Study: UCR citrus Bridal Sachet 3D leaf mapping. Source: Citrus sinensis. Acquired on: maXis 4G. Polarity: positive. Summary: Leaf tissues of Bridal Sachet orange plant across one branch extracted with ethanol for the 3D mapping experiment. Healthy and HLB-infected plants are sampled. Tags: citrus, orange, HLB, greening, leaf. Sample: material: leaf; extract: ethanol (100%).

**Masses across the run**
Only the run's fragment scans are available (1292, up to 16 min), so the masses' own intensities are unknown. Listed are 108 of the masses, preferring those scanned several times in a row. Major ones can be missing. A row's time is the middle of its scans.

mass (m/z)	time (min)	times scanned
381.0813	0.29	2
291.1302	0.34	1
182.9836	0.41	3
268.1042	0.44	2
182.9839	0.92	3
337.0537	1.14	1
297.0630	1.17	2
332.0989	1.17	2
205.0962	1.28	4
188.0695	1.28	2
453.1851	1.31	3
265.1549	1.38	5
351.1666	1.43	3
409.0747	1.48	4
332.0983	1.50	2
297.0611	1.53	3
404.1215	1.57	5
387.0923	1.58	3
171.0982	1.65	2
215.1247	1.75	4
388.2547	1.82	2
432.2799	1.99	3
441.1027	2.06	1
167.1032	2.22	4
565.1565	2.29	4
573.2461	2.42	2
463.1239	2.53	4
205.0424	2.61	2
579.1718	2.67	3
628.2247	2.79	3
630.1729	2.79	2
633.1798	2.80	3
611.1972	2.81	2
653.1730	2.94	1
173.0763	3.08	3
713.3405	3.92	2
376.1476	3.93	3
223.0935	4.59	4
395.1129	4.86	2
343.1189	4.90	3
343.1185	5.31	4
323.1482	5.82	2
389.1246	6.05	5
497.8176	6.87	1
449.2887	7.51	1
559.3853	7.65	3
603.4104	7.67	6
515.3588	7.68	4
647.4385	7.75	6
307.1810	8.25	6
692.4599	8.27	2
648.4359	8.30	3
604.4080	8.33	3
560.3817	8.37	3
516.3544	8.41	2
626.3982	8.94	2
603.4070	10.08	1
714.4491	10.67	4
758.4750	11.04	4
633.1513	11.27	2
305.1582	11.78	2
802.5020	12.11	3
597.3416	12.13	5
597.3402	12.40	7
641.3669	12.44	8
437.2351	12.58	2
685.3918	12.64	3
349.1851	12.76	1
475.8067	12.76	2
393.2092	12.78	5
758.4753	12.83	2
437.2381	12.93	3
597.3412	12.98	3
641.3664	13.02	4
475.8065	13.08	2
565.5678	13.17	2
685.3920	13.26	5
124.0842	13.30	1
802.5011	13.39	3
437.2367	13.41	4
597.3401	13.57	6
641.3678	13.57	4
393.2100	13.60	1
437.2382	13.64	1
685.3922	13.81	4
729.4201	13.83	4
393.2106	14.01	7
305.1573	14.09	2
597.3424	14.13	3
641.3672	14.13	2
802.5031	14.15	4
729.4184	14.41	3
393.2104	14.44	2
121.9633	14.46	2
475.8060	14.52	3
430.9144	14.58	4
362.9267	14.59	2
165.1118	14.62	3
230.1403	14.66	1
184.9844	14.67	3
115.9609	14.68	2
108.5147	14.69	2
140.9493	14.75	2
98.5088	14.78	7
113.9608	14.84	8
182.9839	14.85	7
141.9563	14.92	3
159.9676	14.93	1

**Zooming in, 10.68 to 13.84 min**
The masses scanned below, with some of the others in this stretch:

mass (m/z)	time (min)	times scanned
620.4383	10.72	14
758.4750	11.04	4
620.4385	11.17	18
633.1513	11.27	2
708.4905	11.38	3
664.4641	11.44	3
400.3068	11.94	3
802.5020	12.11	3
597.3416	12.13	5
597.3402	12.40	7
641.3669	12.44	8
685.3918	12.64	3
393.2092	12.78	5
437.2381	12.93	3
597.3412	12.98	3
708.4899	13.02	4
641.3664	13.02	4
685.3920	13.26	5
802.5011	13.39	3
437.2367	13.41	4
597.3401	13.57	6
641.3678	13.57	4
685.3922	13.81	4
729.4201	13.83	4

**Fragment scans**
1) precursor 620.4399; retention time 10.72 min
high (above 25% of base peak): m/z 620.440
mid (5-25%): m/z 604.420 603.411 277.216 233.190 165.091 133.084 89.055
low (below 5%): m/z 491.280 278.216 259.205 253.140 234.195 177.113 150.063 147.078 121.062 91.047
Ion formula C32H62NO10+; adduct and structure open. Class: Benzene and substituted derivatives.
Assigned peaks:
  m/z 165.091 C10H13O2+
  m/z 259.205 C18H27O+
  m/z 277.216 C18H29O2+
  m/z 491.280 C24H43O10+ (C8H19N lost)
  m/z 603.411 C32H59O10+ (NH3 lost)
  m/z 620.440 precursor

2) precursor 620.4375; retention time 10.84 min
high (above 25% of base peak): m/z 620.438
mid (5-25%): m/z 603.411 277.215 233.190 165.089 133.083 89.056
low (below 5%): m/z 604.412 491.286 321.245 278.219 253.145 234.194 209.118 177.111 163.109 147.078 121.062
Ion formula C32H62NO10+; adduct and structure open. Class: Benzene and substituted derivatives.
Assigned peaks:
  m/z 165.089 C10H13O2+
  m/z 177.111 C8H17O4+
  m/z 209.118 C12H17O3+
  m/z 277.215 C18H29O2+
  m/z 491.286 C24H43O10+ (C8H19N lost)
  m/z 603.411 C32H59O10+ (NH3 lost)
  m/z 620.438 precursor

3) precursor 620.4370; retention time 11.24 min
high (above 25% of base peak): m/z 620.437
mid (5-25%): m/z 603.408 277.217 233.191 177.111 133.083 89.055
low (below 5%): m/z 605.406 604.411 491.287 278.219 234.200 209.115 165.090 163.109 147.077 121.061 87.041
Ion C32H62NO10+, likely [M+NH4]+ of C32H58O10; structure open.
Assigned peaks:
  m/z 165.090 C10H13O2+
  m/z 177.111 C8H17O4+
  m/z 209.115 C12H17O3+
  m/z 277.217 C18H29O2+
  m/z 491.287 C24H43O10+ (C8H19N lost)
  m/z 603.408 C32H59O10+ (NH3 lost)
  m/z 620.437 precursor
Chance of each structure for C32H58O10 [M+NH4]+:
  Igepal CA, CC(C)(C)CC(C)(C)c1ccc(OCCOCCOCCOCCOCCOCCOCCOCCOCCO)cc1: 0.48
  CCCCCCCCc1ccc(OCCOCCOCCOCCOCCOCCOCCOCCOCCO)cc1: 0.17
  CCCCCCCCc1ccccc1OCCOCCOCCOCCOCCOCCOCCOCCOCCO: 0.03
  none of these: 0.32

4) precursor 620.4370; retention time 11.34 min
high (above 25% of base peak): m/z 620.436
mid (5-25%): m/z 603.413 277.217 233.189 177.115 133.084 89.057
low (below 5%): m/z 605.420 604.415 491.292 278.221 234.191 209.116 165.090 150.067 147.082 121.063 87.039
Ion formula C32H62NO10+; adduct and structure open. Class: Benzene and substituted derivatives.
Assigned peaks:
  m/z 165.090 C10H13O2+
  m/z 209.116 C12H17O3+
  m/z 277.217 C18H29O2+
  m/z 603.413 C32H59O10+ (NH3 lost)
  m/z 620.436 precursor

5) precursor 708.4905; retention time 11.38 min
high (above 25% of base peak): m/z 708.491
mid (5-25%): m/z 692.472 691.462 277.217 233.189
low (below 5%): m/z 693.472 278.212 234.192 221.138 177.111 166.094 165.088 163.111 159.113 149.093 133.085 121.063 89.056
Ion formula C36H70NO12+; adduct and structure open.
Assigned peaks:
  m/z 163.111 C11H15O+
  m/z 177.111 C8H17O4+
  m/z 221.138 C10H21O5+
  m/z 277.217 C18H29O2+
  m/z 278.212 C17H28NO2+
  m/z 691.462 C36H67O12+ (NH3 lost)
  m/z 708.491 precursor

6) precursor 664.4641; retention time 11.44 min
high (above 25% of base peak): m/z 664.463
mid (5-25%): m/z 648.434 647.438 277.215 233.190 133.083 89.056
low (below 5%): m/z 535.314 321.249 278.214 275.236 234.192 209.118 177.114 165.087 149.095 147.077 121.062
Ion formula C34H66NO11+; adduct and structure open. Class: Benzene and substituted derivatives.
Assigned peaks:
  m/z 149.095 C10H13O+
  m/z 209.118 C12H17O3+
  m/z 275.236 C19H31O+
  m/z 277.215 C18H29O2+
  m/z 535.314 C26H47O11+ (C8H19N lost)
  m/z 647.438 C34H63O11+ (NH3 lost)
  m/z 648.434 C33H62NO11+ (CH4 lost)
  m/z 664.463 precursor

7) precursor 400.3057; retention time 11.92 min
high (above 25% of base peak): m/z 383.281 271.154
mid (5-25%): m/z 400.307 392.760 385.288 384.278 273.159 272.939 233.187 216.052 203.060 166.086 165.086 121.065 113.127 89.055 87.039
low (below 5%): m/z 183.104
Ion formula C22H42NO5+; adduct and structure open.
Assigned peaks:
  m/z 166.086 C9H12NO2+
  m/z 271.154 C14H23O5+ (C8H19N lost)
  m/z 383.281 C22H39O5+ (NH3 lost)
  m/z 400.307 precursor

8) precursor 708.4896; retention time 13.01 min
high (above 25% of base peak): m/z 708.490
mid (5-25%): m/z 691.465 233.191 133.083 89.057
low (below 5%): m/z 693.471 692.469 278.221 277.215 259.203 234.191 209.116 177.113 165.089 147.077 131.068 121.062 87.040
Ion formula C36H70NO12+; adduct and structure open.
Assigned peaks:
  m/z 165.089 C10H13O2+
  m/z 209.116 C12H17O3+
  m/z 259.203 C18H27O+
  m/z 277.215 C18H29O2+
  m/z 691.465 C36H67O12+ (NH3 lost)
  m/z 708.490 precursor

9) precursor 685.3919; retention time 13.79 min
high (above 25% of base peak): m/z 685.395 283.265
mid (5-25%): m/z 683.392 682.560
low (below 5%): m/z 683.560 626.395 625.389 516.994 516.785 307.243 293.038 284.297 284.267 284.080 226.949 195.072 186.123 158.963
Ion C34H62KO11+, likely [M+K]+ of C34H62O11; structure open. Another ion of the same compound would help confirm this.
Assigned peaks:
  m/z 283.265 C18H35O2+
  m/z 307.243 C23H31+
  m/z 685.395 precursor

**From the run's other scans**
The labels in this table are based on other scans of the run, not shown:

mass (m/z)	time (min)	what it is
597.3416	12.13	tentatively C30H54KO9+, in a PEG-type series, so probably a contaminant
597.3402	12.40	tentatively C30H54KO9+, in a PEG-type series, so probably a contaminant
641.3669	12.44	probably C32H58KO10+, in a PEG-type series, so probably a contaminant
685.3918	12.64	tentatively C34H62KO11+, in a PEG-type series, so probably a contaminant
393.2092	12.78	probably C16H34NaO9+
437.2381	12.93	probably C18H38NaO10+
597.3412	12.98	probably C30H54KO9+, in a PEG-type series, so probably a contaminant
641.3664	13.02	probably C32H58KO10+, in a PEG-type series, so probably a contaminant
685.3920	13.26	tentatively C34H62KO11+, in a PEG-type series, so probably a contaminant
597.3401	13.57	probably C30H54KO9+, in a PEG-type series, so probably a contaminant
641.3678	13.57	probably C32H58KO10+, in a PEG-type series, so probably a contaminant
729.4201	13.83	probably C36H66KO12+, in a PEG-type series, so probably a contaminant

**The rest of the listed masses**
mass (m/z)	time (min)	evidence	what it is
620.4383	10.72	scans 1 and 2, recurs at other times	C32H62NO10+ (perhaps background, or a peak's tail)
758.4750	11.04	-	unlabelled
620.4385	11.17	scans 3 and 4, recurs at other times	probably C32H58O10 [M+NH4]+ (perhaps background, or a peak's tail)
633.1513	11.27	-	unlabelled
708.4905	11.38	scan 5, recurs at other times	C36H70NO12+ (perhaps background, or a peak's tail)
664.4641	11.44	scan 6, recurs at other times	C34H66NO11+ (perhaps background, or a peak's tail)
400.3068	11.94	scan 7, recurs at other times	C22H42NO5+ (perhaps background, or a peak's tail)
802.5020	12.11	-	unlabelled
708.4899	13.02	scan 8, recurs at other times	C36H70NO12+ (perhaps background, or a peak's tail)
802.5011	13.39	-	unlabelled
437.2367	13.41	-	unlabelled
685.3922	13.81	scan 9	probably C34H62O11 [M+K]+, in a PEG-type series, so probably a contaminant